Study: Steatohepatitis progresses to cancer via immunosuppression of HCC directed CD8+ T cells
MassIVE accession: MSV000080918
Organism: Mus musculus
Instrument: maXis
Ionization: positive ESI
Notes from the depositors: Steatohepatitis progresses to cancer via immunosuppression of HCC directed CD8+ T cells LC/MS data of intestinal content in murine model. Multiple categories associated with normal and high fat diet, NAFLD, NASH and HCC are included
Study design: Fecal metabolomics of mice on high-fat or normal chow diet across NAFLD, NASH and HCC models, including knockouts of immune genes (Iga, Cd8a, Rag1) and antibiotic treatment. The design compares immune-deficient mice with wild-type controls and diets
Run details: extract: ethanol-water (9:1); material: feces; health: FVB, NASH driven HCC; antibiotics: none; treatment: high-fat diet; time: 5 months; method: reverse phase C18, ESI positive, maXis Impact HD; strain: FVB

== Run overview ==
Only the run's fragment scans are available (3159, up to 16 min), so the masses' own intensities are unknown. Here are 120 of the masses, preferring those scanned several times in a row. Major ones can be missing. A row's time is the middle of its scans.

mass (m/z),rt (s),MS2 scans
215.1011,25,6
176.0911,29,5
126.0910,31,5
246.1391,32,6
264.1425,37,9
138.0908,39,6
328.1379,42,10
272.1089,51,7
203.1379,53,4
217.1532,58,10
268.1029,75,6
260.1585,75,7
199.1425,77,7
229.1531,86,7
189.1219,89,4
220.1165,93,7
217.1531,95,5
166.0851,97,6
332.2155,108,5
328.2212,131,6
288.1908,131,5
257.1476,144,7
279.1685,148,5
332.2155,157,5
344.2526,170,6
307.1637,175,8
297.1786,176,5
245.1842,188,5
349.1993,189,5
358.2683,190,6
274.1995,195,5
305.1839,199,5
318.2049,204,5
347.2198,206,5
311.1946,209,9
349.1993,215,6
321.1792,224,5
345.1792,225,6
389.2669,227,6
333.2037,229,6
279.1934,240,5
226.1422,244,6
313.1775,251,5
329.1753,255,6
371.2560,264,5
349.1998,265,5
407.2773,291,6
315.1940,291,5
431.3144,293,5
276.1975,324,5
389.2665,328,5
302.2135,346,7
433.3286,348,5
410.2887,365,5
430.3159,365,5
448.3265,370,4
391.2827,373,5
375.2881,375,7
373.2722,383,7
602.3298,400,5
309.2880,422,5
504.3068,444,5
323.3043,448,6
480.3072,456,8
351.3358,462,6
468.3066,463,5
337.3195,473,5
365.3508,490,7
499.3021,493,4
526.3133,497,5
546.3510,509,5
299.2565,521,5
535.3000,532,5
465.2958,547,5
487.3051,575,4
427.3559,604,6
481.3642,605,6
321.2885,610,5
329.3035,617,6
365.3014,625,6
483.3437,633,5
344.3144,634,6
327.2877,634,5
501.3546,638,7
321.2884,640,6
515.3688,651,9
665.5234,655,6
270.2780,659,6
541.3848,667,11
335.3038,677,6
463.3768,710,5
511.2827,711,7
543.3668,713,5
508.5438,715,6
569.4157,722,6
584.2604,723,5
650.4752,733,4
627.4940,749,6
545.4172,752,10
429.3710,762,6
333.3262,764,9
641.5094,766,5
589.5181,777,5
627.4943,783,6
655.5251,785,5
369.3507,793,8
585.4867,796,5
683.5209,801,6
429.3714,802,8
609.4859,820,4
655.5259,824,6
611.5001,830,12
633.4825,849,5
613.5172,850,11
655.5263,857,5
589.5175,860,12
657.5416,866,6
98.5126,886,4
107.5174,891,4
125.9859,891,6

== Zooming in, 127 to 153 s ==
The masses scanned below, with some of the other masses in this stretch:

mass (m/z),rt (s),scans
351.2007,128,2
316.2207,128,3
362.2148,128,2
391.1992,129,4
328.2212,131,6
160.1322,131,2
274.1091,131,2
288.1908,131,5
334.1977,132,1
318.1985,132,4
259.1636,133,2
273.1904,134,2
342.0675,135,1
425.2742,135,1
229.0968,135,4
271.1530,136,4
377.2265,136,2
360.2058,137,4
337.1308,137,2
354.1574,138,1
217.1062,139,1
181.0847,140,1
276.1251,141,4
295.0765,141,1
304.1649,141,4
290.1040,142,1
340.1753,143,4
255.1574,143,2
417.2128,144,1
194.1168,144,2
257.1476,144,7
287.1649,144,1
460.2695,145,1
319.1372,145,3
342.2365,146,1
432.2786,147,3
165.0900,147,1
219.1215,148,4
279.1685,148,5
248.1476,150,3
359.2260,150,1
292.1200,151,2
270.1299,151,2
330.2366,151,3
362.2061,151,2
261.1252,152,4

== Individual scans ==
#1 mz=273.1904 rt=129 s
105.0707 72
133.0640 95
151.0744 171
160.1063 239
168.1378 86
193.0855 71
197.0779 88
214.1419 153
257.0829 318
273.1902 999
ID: Ion C12H25N4O3+, likely [M+H]+ of C12H24N4O3; structure open. (p = 0.91). Likely class: Carboxylic acids and derivatives. A better scan would help confirm this.
Candidates for C12H24N4O3 [M+H]+, with the chance of each:
CCC(C)C(NC(=O)CCCCNC(=N)N)C(=O)O (in silico) (0.11)
CC(C)CC(NC(=O)CCCCNC(=N)N)C(=O)O (in silico) (0.07)
something else (0.82)
Peak assignments:
105.0707 = C8H9+
133.0640 = C9H9O+
151.0744 = C9H11O2+
160.1063 = C6H14N3O2+ loss of C6H11NO
168.1378 = C10H18NO+ loss of C2H7N3O2
214.1419 = C11H20NO3+ loss of CH5N3
273.1902 = C12H25N4O3+ (precursor)

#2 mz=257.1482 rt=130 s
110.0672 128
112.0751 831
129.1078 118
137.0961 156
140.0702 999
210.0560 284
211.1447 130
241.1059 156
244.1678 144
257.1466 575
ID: Ion formula probably C12H21N2O4+. (p = 0.85).
Peak assignments:
112.0751 = C6H10NO+ loss of C6H11NO3
137.0961 = C9H13O+ loss of C3H8N2O3
140.0702 = C7H10NO2+ loss of C5H11NO2
211.1447 = C11H19N2O2+ loss of CH2O2
257.1466 = C12H21N2O4+ (precursor)

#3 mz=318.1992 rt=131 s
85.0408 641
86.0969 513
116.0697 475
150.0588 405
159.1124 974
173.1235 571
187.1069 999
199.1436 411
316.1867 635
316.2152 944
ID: Fragments with one fitting formula: 116.0697 C5H10NO2+, 86.0969 C5H12N+. Possible markers: 86.0969 (leucine or isoleucine immonium). No formula scored well. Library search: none.

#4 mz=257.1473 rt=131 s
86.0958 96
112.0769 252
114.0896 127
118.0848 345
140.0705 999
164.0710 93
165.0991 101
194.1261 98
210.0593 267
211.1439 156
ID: Ion formula probably C12H21N2O4+. (p = 0.86).
Peak assignments:
86.0958 = C5H12N+ loss of C7H9NO4
114.0896 = C6H12NO+ loss of C6H9NO3
118.0848 = C5H12NO2+ loss of C7H9NO2
140.0705 = C7H10NO2+ loss of C5H11NO2
164.0710 = C9H10NO2+
211.1439 = C11H19N2O2+ loss of CH2O2

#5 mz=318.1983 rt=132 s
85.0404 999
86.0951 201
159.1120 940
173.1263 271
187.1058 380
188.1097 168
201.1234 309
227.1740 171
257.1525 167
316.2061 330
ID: Fragments with one fitting formula: 86.0951 C5H12N+, 85.0404 C3H5N2O+. Possible markers: 86.0951 (leucine or isoleucine immonium). No formula scored well. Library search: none.

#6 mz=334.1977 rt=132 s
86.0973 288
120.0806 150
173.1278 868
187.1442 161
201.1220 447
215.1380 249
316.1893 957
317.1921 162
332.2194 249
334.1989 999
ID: Ion formula probably C14H28N3O6+. This ion alone may not settle the call. (p = 0.61).
Peak assignments:
86.0973 = C5H12N+
120.0806 = C8H10N+
173.1278 = C8H17N2O2+ loss of C6H11NO4
187.1442 = C9H19N2O2+ loss of C5H9NO4
201.1220 = C9H17N2O3+ loss of C5H11NO3
215.1380 = C10H19N2O3+ loss of C4H9NO3
334.1989 = C14H28N3O6+ (precursor)

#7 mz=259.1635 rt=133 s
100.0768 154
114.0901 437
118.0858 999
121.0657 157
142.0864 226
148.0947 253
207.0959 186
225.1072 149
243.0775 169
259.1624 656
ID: Ion C12H23N2O4+, likely [M+H]+ of C12H22N2O4; structure open.

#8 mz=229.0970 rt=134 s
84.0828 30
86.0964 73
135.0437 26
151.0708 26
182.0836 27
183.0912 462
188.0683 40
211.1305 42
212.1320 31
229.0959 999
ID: Tentatively CC1=NC(C(=O)O)Cc2c1[nH]c1ccccc21 (C13H12N2O2, [M+H]+). A better scan would help confirm this. (p = 0.56).
Candidates for C13H12N2O2 [M+H]+, with the chance of each:
CC1=NC(C(=O)O)Cc2c1[nH]c1ccccc21 (0.56)
something else (0.44)
Peak assignments:
135.0437 = C8H7O2+ loss of C5H6N2
183.0912 = C12H11N2+ loss of CH2O2
188.0683 = C11H10NO2+ loss of C2H3N
229.0959 = C13H13N2O2+ (precursor)

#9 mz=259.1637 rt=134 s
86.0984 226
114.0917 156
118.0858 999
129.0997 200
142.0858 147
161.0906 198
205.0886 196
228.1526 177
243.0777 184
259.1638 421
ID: Ion C12H23N2O4+, likely [M+H]+ of C12H22N2O4; structure open.

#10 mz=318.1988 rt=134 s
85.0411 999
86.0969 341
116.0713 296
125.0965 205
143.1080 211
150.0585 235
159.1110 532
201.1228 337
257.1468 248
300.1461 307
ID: The ion is C14H28N3O5+. A better scan would help confirm this.

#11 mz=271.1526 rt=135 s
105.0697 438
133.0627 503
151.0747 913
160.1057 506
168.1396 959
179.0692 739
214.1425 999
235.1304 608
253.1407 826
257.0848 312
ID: Ion C14H23O5+, likely [M+H]+ of C14H22O5; structure open. Much of the strong signal is not assigned to this ion.

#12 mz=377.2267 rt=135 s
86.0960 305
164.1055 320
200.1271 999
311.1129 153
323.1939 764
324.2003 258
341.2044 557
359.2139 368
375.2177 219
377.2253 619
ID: Ion formula probably C17H33N2O7+. (p = 0.58).
Peak assignments:
86.0960 = C5H12N+
164.1055 = C10H14NO+
200.1271 = C10H18NO3+ loss of C7H15NO4
323.1939 = C17H27N2O4+ loss of 3 H2O
324.2003 = C14H30NO7+ loss of C3H3N
341.2044 = C17H29N2O5+ loss of 2 H2O
359.2139 = C17H31N2O6+ loss of H2O
377.2253 = C17H33N2O7+ (precursor)

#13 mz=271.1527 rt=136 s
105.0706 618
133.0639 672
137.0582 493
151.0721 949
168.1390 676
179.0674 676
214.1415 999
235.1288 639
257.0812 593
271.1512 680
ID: Ion formula probably C14H23O5+. A better scan would help confirm this. Much of the strong signal is not assigned to this ion.

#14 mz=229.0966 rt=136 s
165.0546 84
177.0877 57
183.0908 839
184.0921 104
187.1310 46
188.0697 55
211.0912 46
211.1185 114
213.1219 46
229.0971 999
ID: Ion formula probably C13H13N2O2+. (p = 0.61).
Peak assignments:
183.0908 = C12H11N2+ loss of CH2O2
188.0697 = C11H10NO2+ loss of C2H3N
229.0971 = C13H13N2O2+ (precursor)

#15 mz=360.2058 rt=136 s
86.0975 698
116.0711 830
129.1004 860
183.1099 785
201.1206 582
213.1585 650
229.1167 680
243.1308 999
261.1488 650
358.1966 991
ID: Fragments with one fitting formula: 116.0711 C5H10NO2+, 86.0975 C5H12N+. Possible markers: 86.0975 (leucine or isoleucine immonium). No formula scored well. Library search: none.

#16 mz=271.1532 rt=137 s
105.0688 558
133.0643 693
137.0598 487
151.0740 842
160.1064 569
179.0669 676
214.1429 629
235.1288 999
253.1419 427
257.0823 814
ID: Mass differences fit H2O to 253.1419. No formula scored well. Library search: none.

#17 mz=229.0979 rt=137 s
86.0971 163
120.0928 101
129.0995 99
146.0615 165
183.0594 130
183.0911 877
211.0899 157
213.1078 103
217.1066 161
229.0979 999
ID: Ion formula probably C13H13N2O2+. A better scan would help confirm this.

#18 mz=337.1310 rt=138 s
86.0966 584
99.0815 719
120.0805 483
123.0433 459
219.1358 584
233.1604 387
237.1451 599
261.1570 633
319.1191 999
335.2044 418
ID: Mass differences fit H2O to 319.1191. Fragments with one fitting formula: 120.0805 C8H10N+, 86.0966 C5H12N+. Possible markers: 120.0805 (phenylalanine immonium), 86.0966 (leucine or isoleucine immonium). No formula scored well. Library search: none.

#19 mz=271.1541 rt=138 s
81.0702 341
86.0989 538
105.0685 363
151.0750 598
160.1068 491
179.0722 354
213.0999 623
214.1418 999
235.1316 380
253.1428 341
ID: Mass differences fit H2O to 253.1428. Fragments with one fitting formula: 81.0702 C6H9+. No formula scored well. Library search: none.

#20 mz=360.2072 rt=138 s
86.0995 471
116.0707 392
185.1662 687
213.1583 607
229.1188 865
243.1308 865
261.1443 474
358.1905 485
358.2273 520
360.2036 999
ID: Fragments with one fitting formula: 116.0707 C5H10NO2+. No formula scored well. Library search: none.

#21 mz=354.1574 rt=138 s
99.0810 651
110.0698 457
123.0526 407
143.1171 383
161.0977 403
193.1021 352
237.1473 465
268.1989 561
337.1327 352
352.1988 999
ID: Mass differences fit NH3 to 337.1327. Fragments with one fitting formula: 99.0810 C6H11O+. No formula scored well. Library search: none.

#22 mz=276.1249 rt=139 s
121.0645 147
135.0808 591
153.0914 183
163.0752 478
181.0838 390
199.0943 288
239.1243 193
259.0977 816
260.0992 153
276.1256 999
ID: The ion is C12H22NO4S+. (p = 0.96).
Peak assignments:
121.0645 = C8H9O+
135.0808 = C9H11O+
153.0914 = C9H13O2+ loss of C3H9NO2S
163.0752 = C10H11O2+
181.0838 = C10H13O3+
199.0943 = C10H15O4+ loss of C2H7NS
259.0977 = C12H19O4S+ loss of NH3
276.1256 = C12H22NO4S+ (precursor)

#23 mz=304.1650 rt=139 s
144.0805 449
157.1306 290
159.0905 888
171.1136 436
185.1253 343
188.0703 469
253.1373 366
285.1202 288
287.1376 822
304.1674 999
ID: Mass differences fit NH3 to 287.1376. Tentative formulas, best first: C16H22N3O3+ 0.67. Top candidate: [M+H]+ of C16H21N3O3. If C16H22N3O3+: peaks explained: 287.1376 C16H19N2O3+, 188.0703 C11H10NO2+, 171.1136 C8H15N2O2+, 159.0905 C10H11N2+, 144.0805 C10H10N+. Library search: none.

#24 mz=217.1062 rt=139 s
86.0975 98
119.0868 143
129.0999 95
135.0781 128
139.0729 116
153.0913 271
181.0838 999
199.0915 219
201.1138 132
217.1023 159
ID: Ion C10H17O5+, likely [M+H]+ of C10H16O5; structure open. (p = 0.82).
Peak assignments:
153.0913 = C9H13O2+ loss of CH2O2 + H2O
181.0838 = C10H13O3+ loss of 2 H2O

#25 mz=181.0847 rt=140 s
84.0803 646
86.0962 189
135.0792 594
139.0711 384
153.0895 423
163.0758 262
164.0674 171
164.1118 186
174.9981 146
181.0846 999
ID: Mass differences fit CO to 153.0895, CH2O2 to 135.0792. No formula scored well. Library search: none.

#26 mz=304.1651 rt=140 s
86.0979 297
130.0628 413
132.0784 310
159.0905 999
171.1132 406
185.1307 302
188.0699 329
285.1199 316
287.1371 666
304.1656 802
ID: Ion formula probably C16H22N3O3+. (p = 0.58). Likely class: Carboxylic acids and derivatives.
Candidates for C16H21N3O3 [M+H]+, with the chance of each:
tryptophylvaline, CC(C)C(NC(=O)C(N)Cc1c[nH]c2ccccc12)C(=O)O (0.20)
Val-trp, CC(C)C(N)C(=O)NC(Cc1c[nH]c2ccccc12)C(=O)O (0.05)
2-(2-aminopentanoylamino)-3-(1H-indol-3-yl)propanoic acid, CCCC(N)C(=O)NC(Cc1c[nH]c2ccccc12)C(=O)O (0.03)
something else (0.72)
Peak assignments:
159.0905 = C10H11N2+ loss of C6H11NO3
171.1132 = C8H15N2O2+ loss of C8H7NO
185.1307 = C14H17+ loss of C2H5N3O3
188.0699 = C11H10NO2+ loss of C5H12N2O
287.1371 = C16H19N2O3+ loss of NH3
304.1656 = C16H22N3O3+ (precursor)

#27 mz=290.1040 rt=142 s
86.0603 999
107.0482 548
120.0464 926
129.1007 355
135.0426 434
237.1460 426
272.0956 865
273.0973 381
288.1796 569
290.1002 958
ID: Mass differences fit H2O to 272.0956. Fragments with one fitting formula: 86.0603 C4H8NO+. Tentative formulas, best first: C12H20NO5S+ 0.26. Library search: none.

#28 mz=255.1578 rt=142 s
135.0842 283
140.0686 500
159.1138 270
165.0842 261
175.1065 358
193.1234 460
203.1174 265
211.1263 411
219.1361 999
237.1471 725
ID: Ion formula probably C14H23O4+. Much of the strong signal is not assigned to this ion.

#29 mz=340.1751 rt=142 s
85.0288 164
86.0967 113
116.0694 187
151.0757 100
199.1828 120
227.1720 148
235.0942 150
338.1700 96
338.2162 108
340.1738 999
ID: Ion formula probably C17H26NO6+. This spectrum alone may not be enough to confirm it.

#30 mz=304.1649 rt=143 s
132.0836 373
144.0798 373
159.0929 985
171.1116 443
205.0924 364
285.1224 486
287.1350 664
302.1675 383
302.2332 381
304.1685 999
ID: No formula scored well. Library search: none.

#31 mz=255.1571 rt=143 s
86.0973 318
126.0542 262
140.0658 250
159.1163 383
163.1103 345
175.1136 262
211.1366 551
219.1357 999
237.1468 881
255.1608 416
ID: Mass differences fit H2O to 237.1468, 2 H2O to 219.1357. Fragments with one fitting formula: 86.0973 C5H12N+. Possible markers: 86.0973 (leucine or isoleucine immonium). No formula scored well. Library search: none.

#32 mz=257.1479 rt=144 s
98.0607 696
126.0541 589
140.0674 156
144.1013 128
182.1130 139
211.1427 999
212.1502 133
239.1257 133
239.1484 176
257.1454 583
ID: Mass differences fit CH2O2 to 211.1427. Tentative formulas, best first: C12H21N2O4+ 0.91. Top candidate: [M+H]+ of C12H20N2O4. If C12H21N2O4+: assigned ions: 211.1427 C11H19N2O2+, 144.1013 C7H14NO2+, 126.0541 C6H8NO2+, 98.0607 C5H8NO+. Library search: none.

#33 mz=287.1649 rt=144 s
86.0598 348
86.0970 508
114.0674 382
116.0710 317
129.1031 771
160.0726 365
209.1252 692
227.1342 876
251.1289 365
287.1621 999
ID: Fragments with one fitting formula: 129.1031 C6H13N2O+, 86.0970 C5H12N+, 86.0598 C4H8NO+. Possible markers: 86.0970 (leucine or isoleucine immonium). No formula scored well. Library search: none.

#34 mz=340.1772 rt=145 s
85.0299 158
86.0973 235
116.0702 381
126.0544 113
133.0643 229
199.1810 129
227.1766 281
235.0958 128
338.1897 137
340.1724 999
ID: Fragments with one fitting formula: 116.0702 C5H10NO2+, 86.0973 C5H12N+. Possible markers: 86.0973 (leucine or isoleucine immonium). No formula scored well. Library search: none.

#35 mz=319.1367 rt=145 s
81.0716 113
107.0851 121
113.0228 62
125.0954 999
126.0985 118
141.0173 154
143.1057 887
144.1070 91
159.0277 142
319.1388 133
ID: The ion is C14H23O8+. (p = 0.99).
Peak assignments:
107.0851 = C8H11+
113.0228 = C5H5O3+
125.0954 = C8H13O+ loss of C6H10O7
141.0173 = C6H5O4+ loss of C8H18O4
143.1057 = C8H15O2+ loss of C6H8O6
159.0277 = C6H7O5+ loss of C8H16O3
319.1388 = C14H23O8+ (precursor)

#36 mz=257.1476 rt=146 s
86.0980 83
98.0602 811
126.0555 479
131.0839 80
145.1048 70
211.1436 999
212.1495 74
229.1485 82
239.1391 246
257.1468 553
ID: Ion C12H21N2O4+, likely [M+H]+ of C12H20N2O4; structure open. (p = 0.82). Likely class: Carboxylic acids and derivatives.
Candidates for C12H20N2O4 [M+H]+, with the chance of each:
CCC(C)C(NC(=O)C1CCCN1C=O)C(=O)O (in silico) (0.09)
CCC(C)C(NC(=O)CN1CCCC1=O)C(=O)O (0.07)
CCC(C)C(NC(=O)C1CCC(=O)N1C)C(=O)O (0.05)
CC(C)CC(NC(=O)C1CCCN1C=O)C(=O)O (in silico) (0.03)
something else (0.76)
Peak assignments:
98.0602 = C5H8NO+ loss of C7H13NO3
126.0555 = C6H8NO2+ loss of C6H13NO2
131.0839 = C10H11+
211.1436 = C11H19N2O2+ loss of CH2O2
239.1391 = C12H19N2O3+ loss of H2O
257.1468 = C12H21N2O4+ (precursor)

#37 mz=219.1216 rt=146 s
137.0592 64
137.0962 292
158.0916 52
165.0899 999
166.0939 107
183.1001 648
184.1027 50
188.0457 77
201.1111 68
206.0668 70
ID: Ion C10H19O5+, likely [M+H]+ of C10H18O5; structure open. (p = 0.83).
Candidates for C10H18O5 [M+H]+, with the chance of each:
4-hydroxydecanedioic acid, O=C(O)CCCCCC(O)CCC(=O)O (0.14)
something else (0.86)
Peak assignments:
137.0592 = C8H9O2+
137.0962 = C9H13O+
165.0899 = C10H13O2+ loss of 3 H2O
183.1001 = C10H15O3+ loss of 2 H2O
201.1111 = C10H17O4+ loss of H2O

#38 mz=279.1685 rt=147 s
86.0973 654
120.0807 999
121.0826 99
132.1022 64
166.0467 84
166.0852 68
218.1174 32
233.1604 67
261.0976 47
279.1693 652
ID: [M+H]+ of C15H22N2O3; a weak lead is H-Phe-Leu-OH, CC(C)CC(NC(=O)C(N)Cc1ccccc1)C(=O)O or something close to it. (p = 0.53). Likely class: Carboxylic acids and derivatives.
Peak assignments:
86.0973 = C5H12N+ loss of C10H11NO3
120.0807 = C8H10N+ loss of C7H13NO3
132.1022 = C6H14NO2+ loss of C9H9NO
166.0852 = C9H12NO2+ loss of C6H11NO
279.1693 = C15H23N2O3+ (precursor)

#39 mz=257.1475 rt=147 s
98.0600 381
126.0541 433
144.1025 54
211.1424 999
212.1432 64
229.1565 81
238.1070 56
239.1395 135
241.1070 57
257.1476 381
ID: Ion C12H21N2O4+, likely [M+H]+ of C12H20N2O4; structure open. (p = 0.82). Likely class: Carboxylic acids and derivatives.
Candidates for C12H20N2O4 [M+H]+, with the chance of each:
CCC(C)C(NC(=O)C1CCCN1C=O)C(=O)O (in silico) (0.09)
CCC(C)C(NC(=O)CN1CCCC1=O)C(=O)O (0.07)
CCC(C)C(NC(=O)C1CCC(=O)N1C)C(=O)O (0.05)
CC(C)CC(NC(=O)C1CCCN1C=O)C(=O)O (in silico) (0.03)
something else (0.76)
Peak assignments:
98.0600 = C5H8NO+ loss of C7H13NO3
126.0541 = C6H8NO2+ loss of C6H13NO2
144.1025 = C7H14NO2+ loss of C5H7NO2
211.1424 = C11H19N2O2+ loss of CH2O2
239.1395 = C12H19N2O3+ loss of H2O
257.1476 = C12H21N2O4+ (precursor)

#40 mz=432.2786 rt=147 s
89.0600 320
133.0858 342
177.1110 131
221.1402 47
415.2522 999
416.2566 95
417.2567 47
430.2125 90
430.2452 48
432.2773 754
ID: Likely Nonaethylene glycol, OCCOCCOCCOCCOCCOCCOCCOCCOCCO (C18H38O10, [M+NH4]+). (p = 0.83). Likely class: Organooxygen compounds.
Candidates for C18H38O10 [M+NH4]+, with the chance of each:
Nonaethylene glycol, OCCOCCOCCOCCOCCOCCOCCOCCOCCO (0.83)
something else (0.17)
Peak assignments:
89.0600 = C4H9O2+
133.0858 = C6H13O3+
177.1110 = C8H17O4+
415.2522 = C18H39O10+ loss of NH3
432.2773 = C18H42NO10+ (precursor)

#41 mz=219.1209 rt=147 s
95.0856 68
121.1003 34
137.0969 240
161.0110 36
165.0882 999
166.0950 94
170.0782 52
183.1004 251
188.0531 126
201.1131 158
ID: Ion C10H19O5+, likely [M+H]+ of C10H18O5; structure open.

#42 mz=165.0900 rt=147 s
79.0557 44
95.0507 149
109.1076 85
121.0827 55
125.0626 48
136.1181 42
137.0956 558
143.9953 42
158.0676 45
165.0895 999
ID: Ion C10H13O2+, likely [M+H]+ of C10H12O2; structure open. (p = 0.89).
Peak assignments:
137.0956 = C9H13O+ loss of CO
165.0895 = C10H13O2+ (precursor)

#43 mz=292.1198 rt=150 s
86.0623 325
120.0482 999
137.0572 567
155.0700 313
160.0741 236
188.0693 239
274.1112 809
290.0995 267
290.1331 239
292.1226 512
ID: Mass differences fit H2O to 274.1112. No formula scored well. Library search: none.

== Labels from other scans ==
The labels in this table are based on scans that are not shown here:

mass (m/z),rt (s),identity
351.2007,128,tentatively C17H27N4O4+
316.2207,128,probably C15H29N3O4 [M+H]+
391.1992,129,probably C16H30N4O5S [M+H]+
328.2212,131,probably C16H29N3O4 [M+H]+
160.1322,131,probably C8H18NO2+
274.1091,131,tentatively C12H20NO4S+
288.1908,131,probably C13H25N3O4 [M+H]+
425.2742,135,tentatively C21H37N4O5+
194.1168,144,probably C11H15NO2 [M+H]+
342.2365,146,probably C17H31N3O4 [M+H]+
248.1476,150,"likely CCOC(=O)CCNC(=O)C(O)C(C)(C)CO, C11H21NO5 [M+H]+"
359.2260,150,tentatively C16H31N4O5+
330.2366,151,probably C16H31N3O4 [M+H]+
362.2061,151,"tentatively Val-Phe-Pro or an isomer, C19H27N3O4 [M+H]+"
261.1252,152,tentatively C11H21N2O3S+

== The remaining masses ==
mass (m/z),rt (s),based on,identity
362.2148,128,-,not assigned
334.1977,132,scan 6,tentatively C14H28N3O6+
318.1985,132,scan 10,probably C14H28N3O5+
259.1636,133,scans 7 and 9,probably C12H22N2O4 [M+H]+
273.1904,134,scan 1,probably C12H24N4O3 [M+H]+
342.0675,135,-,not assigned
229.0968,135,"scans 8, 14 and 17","tentatively CC1=NC(C(=O)O)Cc2c1[nH]c1ccccc21, C13H12N2O2 [M+H]+"
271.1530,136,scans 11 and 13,probably C14H22O5 [M+H]+ (the spectrum may be mixed)
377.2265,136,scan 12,tentatively C17H33N2O7+
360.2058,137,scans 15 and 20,not assigned
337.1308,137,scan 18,not assigned
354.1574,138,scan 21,not assigned
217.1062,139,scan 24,probably C10H16O5 [M+H]+
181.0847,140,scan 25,not assigned
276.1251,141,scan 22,C12H22NO4S+
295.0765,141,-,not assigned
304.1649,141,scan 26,tentatively C16H22N3O3+
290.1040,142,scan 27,not assigned
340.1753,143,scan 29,tentatively C17H26NO6+
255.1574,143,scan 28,tentatively C14H23O4+ (the spectrum may be mixed)
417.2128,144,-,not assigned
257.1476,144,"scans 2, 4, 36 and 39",probably C12H20N2O4 [M+H]+
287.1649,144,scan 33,not assigned
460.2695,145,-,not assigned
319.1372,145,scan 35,C14H23O8+
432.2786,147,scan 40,"likely Nonaethylene glycol, C18H38O10 [M+NH4]+, usually a lab contaminant"
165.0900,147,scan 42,probably C10H12O2 [M+H]+
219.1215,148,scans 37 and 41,probably C10H18O5 [M+H]+
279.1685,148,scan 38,"tentatively H-Phe-Leu-OH or an isomer, C15H22N2O3 [M+H]+"
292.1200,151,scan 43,not assigned
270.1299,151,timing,probably [M+Na]+ of the molecule that gives 248.1476 (likely CCOC(=O)CCNC(=O)C(O)C(C)(C)CO)

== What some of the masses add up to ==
- At 150 s, 2 masses probably come from one molecule, likely CCOC(=O)CCNC(=O)C(O)C(C)(C)CO (C11H21NO5): 248.1476 [M+H]+ and 270.1299 [M+Na]+.